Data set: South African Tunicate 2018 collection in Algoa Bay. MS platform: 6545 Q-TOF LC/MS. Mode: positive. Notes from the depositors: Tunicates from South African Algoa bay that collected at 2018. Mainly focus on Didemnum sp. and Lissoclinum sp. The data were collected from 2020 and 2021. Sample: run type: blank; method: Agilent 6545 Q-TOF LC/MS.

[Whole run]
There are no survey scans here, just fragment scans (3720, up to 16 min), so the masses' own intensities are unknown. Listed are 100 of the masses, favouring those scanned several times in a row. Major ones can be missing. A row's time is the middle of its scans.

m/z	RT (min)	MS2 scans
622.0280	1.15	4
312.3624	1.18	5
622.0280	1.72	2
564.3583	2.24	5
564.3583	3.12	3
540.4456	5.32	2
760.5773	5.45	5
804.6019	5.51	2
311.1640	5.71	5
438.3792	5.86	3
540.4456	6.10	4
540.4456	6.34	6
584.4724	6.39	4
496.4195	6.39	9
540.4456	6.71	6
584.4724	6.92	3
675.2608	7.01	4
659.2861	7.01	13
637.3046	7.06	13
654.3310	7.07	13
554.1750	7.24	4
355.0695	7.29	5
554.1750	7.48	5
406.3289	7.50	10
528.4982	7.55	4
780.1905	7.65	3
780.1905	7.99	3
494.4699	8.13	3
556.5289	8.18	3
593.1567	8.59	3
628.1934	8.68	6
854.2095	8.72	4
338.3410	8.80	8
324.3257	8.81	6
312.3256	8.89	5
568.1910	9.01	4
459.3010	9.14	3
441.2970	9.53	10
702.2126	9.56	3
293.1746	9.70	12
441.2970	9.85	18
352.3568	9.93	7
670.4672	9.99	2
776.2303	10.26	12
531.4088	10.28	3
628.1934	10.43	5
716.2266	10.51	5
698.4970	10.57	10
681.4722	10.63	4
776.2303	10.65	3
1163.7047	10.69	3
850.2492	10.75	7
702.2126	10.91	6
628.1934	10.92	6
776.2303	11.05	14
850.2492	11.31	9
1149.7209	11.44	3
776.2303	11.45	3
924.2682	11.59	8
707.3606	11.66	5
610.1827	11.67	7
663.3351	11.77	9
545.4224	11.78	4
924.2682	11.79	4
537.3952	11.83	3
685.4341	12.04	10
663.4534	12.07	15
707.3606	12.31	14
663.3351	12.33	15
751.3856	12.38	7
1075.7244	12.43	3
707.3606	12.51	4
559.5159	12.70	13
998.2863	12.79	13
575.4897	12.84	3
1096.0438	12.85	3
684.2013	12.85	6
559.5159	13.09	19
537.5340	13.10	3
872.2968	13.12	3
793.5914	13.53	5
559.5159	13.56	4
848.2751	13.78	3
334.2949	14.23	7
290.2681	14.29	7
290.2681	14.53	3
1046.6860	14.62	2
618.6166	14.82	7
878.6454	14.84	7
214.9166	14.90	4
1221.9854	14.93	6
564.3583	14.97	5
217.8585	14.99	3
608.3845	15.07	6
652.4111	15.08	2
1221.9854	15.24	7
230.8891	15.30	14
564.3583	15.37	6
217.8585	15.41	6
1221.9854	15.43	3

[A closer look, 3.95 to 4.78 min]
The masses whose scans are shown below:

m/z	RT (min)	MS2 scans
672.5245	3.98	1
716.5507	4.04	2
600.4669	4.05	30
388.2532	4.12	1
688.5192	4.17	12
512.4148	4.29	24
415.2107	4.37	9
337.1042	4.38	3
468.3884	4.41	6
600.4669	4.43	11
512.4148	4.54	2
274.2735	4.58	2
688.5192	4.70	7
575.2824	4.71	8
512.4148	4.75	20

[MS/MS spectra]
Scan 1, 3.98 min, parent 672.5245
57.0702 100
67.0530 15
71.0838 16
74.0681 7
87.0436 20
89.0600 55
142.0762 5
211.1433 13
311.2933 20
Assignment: Likely formula C34H70O11 ([M+NH4]+, ion C34H74NO11+). Confidence 0.76.
Structure candidates for C34H70O11 [M+NH4]+, most likely first: CCCCCCCCCCCCCCOCCOCCOCCOCCOCCOCCOCCOCCOCCOCCO 0.46; CCCCCCCCCCCCOCCOCCOCCOCCOCCOCCOCCOCCOCCOCCOCC 0.09; something else 0.45
Fragment ions: 311.2933 = C20H39O2+; 89.0600 = C4H9O2+; 87.0436 = C4H7O2+; 57.0702 = C4H9+

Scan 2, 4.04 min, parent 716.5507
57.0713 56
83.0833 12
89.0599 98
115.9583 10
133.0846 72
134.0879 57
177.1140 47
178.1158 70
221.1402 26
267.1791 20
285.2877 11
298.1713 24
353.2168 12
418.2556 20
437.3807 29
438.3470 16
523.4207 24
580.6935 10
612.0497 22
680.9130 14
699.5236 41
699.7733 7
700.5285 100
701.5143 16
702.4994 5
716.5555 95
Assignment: Best ion formula, uncertain: C36H78NO12+.

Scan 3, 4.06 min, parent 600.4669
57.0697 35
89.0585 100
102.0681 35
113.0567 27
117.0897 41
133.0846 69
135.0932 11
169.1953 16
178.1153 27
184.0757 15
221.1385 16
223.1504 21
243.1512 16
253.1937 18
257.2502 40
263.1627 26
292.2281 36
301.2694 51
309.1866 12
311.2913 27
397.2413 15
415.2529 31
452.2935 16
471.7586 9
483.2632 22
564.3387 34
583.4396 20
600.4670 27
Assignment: Ion formula C30H66NO10+; adduct and structure open.

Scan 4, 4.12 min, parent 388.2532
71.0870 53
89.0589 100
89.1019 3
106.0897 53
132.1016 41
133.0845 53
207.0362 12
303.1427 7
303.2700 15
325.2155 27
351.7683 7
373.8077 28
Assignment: Best ion formula, uncertain: C16H38NO9+.

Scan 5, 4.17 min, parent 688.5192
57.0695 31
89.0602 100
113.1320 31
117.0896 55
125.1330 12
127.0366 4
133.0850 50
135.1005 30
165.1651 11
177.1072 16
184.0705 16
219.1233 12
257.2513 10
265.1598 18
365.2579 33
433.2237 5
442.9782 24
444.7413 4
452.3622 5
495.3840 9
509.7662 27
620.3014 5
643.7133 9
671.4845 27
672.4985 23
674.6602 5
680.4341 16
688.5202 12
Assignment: Best ion formula, uncertain: C34H74NO12+. Confidence 0.81. Class: Organooxygen compounds.
Fragment ions: 688.5202 = precursor; 365.2579 = C21H35NO4+•; 265.1598 = C19H21O+; 219.1233 = C10H19O5+; 133.0850 = C6H13O3+; 125.1330 = C9H17+; 113.1320 = C8H17+; 89.0602 = C4H9O2+; 57.0695 = C4H9+

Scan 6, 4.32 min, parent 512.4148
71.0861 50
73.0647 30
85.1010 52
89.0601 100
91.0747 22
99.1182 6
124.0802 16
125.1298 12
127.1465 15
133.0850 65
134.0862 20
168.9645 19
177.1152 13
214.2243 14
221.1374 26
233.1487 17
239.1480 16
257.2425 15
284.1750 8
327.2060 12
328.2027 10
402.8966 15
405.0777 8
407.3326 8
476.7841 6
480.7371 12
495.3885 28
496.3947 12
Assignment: Likely formula C26H54O8 ([M+NH4]+, ion C26H58NO8+). Confidence 0.79. Class: Organooxygen compounds.
Structure candidates for C26H54O8 [M+NH4]+, most likely first: Dodecylheptaglycol, CCCCCCCCCCCCOCCOCCOCCOCCOCCOCCOCCO 0.38; something else 0.62
Fragment ions: 495.3885 = C26H55O8+; 239.1480 = C10H23O6+; 221.1374 = C10H21O5+; 177.1152 = C11H15NO+•; 133.0850 = C6H13O3+; 91.0747 = C4H11O2+; 89.0601 = C4H9O2+; 85.1010 = C6H13+; 73.0647 = C4H9O+; 71.0861 = C5H11+

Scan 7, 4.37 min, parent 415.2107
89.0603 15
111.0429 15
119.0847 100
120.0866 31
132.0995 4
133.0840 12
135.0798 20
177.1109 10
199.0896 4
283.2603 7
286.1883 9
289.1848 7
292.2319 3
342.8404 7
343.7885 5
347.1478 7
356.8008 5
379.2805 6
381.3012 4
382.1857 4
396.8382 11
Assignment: Best ion formula, uncertain: C24H31O6+. Confidence 0.80.
Structure candidates for C24H30O6 [M+H]+, most likely first: Austinoneol, C=C1C2(C)CC3=C(C)C4(C=CC(=O)OC4(C)C)CCC3(C)C1(C(=O)OC)C(=O)C2O 0.14; something else 0.86
Fragment ions: 347.1478 = C19H23O6+; 135.0798 = C9H11O+; 119.0847 = C9H11+

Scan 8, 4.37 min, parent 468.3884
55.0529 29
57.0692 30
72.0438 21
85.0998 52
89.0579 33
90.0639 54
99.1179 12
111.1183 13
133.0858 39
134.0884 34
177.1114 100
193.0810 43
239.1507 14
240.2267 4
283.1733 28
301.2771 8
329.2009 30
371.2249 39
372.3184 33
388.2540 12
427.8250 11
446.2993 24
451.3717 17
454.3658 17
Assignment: Best ion formula, uncertain: C24H54NO7+. Much of the strong signal is not assigned to this ion.

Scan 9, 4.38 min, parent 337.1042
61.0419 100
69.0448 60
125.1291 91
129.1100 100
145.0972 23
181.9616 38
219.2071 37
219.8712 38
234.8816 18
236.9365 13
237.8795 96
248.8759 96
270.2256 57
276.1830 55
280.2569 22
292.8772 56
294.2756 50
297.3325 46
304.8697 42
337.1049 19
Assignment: By mass alone: 145.0972 C6H13N2O2+, 69.0448 C3H5N2+. Formula: undetermined. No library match.

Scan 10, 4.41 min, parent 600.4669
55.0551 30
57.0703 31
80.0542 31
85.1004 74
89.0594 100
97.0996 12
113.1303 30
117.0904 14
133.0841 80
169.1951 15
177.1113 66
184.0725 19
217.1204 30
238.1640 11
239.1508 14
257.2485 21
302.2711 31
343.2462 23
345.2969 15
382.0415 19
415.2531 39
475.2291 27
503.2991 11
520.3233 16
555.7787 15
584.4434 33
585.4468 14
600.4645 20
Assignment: [M+NH4]+ of C30H62O10; a weak lead is Polidocanol, CCCCCCCCCCCCOCCOCCOCCOCCOCCOCCOCCOCCOCCO or something close to it. Confidence 0.62. Class: Organooxygen compounds.
Fragment ions: 600.4645 = precursor; 415.2531 = C18H39O10+; 257.2485 = C16H33O2+; 239.1508 = C13H21NO3+•; 238.1640 = C10H24NO5+; 177.1113 = C8H17O4+; 169.1951 = C12H25+; 117.0904 = C6H13O2+; 89.0594 = C4H9O2+; 85.1004 = C6H13+; 57.0703 = C4H9+; 55.0551 = C4H7+

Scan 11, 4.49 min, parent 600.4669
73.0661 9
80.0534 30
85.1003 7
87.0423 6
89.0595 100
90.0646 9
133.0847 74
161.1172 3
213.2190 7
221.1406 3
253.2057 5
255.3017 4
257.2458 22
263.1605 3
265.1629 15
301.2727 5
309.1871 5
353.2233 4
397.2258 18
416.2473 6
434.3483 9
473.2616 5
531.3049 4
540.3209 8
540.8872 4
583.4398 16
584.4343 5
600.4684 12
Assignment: [M+NH4]+ of C30H62O10; a weak lead is Polidocanol, CCCCCCCCCCCCOCCOCCOCCOCCOCCOCCOCCOCCOCCO or something close to it.

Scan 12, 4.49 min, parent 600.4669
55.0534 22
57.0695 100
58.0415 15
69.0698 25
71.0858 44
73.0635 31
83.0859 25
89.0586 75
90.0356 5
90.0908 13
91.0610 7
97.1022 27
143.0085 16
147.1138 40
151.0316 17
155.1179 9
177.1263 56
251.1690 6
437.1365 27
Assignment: Likely Polidocanol, CCCCCCCCCCCCOCCOCCOCCOCCOCCOCCOCCOCCOCCO or a close isomer (C30H62O10, [M+NH4]+). Confidence 0.84. Class: Organooxygen compounds.
Fragment ions: 177.1263 = C12H17O+; 83.0859 = C6H11+; 71.0858 = C5H11+; 69.0698 = C5H9+; 57.0695 = C4H9+; 55.0534 = C4H7+

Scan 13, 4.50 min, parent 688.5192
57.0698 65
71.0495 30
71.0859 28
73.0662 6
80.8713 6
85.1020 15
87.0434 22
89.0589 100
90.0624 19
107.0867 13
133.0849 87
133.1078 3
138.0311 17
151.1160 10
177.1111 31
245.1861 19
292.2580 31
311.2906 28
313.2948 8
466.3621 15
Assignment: Likely formula C34H70O12 ([M+NH4]+, ion C34H74NO12+). This scan alone may not settle the call. Confidence 0.84.
Structure candidates for C34H70O12 [M+NH4]+, most likely first: CCCCCCCCCCCCOCCOCCOCCOCCOCCOCCOCCOCCOCCOCCOCCO 0.31; CCCCCCCCOCCOCCOCCOCCOCCOCCOCCOCCOCCOCCOCCOCCCC 0.05; CCCCCCCOCCOCCOCCOCCOCCOCCOCCOCCOCCOCCOCCOCCCCC 0.04; CCCCCCOCCOCCOCCOCCOCCOCCOCCOCCOCCOCCOCCOCCCCCC 0.04; CCCCCCCOCCOCCOCCOCCOCCOCCOCCOCCOCCOCCOCCOCC(C)CC 0.03; something else 0.53
Fragment ions: 177.1111 = C8H17O4+; 138.0311 = C7H6O3+•; 133.0849 = C6H13O3+; 89.0589 = C4H9O2+; 87.0434 = C4H7O2+; 85.1020 = C6H13+; 71.0859 = C5H11+; 71.0495 = C4H7O+; 57.0698 = C4H9+

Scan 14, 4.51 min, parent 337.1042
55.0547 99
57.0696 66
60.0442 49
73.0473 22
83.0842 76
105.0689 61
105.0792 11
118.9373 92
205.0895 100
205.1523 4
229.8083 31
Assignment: By mass alone: 105.0689 C8H9+, 60.0442 C2H6NO+, 57.0696 C4H9+, 55.0547 C4H7+. Formula: undetermined. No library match.

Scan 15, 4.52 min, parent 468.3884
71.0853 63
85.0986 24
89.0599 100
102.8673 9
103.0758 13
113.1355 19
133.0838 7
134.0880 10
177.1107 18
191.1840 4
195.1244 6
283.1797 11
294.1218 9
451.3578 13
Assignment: [M+NH4]+ of C24H50O7; a weak lead is Hexaethylene glycol monododecyl ether, CCCCCCCCCCCCOCCOCCOCCOCCOCCOCCO or something close to it. Confidence 0.50. Class: Organooxygen compounds. This scan alone may not settle the call.
Fragment ions: 103.0758 = C5H11O2+; 71.0853 = C5H11+

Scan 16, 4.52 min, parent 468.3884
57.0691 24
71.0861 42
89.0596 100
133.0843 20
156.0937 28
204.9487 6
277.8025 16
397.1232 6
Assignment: [M+NH4]+ of C24H50O7; a weak lead is Hexaethylene glycol monododecyl ether, CCCCCCCCCCCCOCCOCCOCCOCCOCCOCCO or something close to it. Confidence 0.56. Class: Organooxygen compounds.
Fragment ions: 156.0937 = C12H12+•; 71.0861 = C5H11+; 57.0691 = C4H9+

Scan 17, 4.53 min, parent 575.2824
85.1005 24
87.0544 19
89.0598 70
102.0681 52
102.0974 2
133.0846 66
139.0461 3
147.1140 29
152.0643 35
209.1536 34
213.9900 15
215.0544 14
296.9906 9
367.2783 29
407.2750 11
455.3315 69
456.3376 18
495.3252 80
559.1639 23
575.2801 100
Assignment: Precursor loses SO3 to 495.3252. By mass alone: 89.0598 C4H9O2+, 87.0544 C3H7N2O+, 85.1005 C6H13+. Often a marker: 89.0598 (polyethylene glycol unit); isomers are possible. Formula: undetermined. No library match.

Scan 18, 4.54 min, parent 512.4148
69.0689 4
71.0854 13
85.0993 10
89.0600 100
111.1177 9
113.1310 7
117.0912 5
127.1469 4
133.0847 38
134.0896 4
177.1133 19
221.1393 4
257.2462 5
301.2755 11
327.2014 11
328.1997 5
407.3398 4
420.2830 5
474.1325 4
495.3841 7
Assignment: Likely formula C26H54O8 ([M+NH4]+, ion C26H58NO8+). This scan alone may not settle the call. Confidence 0.75.
Structure candidates for C26H54O8 [M+NH4]+, most likely first: Dodecylheptaglycol, CCCCCCCCCCCCOCCOCCOCCOCCOCCOCCOCCO 0.40; CCCCCCOCCOCCOCCOCCOCCOCCOCCOCCCCCC 0.03; something else 0.57
Fragment ions: 327.2014 = C14H31O8+; 257.2462 = C16H33O2+; 117.0912 = C6H13O2+; 111.1177 = C8H15+; 89.0600 = C4H9O2+; 71.0854 = C5H11+

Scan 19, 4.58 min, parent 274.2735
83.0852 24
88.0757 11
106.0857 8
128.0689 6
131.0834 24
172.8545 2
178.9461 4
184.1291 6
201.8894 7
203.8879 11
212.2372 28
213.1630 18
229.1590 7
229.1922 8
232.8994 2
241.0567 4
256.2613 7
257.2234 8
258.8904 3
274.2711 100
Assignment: By mass alone: 106.0857 C4H12NO2+, 88.0757 C4H10NO+. Formula: undetermined. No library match.

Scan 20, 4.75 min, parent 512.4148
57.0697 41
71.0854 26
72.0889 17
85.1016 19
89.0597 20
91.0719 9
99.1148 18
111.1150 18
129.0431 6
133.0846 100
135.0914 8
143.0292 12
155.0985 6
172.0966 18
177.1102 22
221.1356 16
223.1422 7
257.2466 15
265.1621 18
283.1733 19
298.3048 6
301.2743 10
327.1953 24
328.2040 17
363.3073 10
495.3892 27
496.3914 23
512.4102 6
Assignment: Likely formula C26H54O8 ([M+NH4]+, ion C26H58NO8+).

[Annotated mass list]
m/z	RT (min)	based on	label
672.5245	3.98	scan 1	probably C34H70O11 [M+NH4]+
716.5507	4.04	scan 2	tentatively C36H78NO12+
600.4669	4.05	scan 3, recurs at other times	probably C30H66NO10+ (perhaps background, or a peak's tail)
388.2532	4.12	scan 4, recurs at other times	tentatively C16H38NO9+ (perhaps background, or a peak's tail)
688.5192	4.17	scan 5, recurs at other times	tentatively C34H74NO12+ (perhaps background, or a peak's tail)
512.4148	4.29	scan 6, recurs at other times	probably C26H54O8 [M+NH4]+ (perhaps background, or a peak's tail)
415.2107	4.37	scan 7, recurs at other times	tentatively C24H31O6+ (perhaps background, or a peak's tail)
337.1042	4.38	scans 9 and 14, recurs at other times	unknown (perhaps background, or a peak's tail)
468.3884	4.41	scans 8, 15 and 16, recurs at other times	tentatively Hexaethylene glycol monododecyl ether or an isomer, C24H50O7 [M+NH4]+, usually a lab contaminant (perhaps background, or a peak's tail)
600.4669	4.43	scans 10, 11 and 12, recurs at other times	likely Polidocanol or an isomer, C30H62O10 [M+NH4]+, usually a lab contaminant (perhaps background, or a peak's tail)
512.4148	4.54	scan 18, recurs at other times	probably C26H54O8 [M+NH4]+ (perhaps background, or a peak's tail)
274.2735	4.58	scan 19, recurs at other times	unknown (perhaps background, or a peak's tail)
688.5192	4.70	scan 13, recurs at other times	probably C34H70O12 [M+NH4]+ (perhaps background, or a peak's tail)
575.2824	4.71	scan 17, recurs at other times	unknown (perhaps background, or a peak's tail)
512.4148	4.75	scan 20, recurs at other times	probably C26H54O8 [M+NH4]+ (perhaps background, or a peak's tail)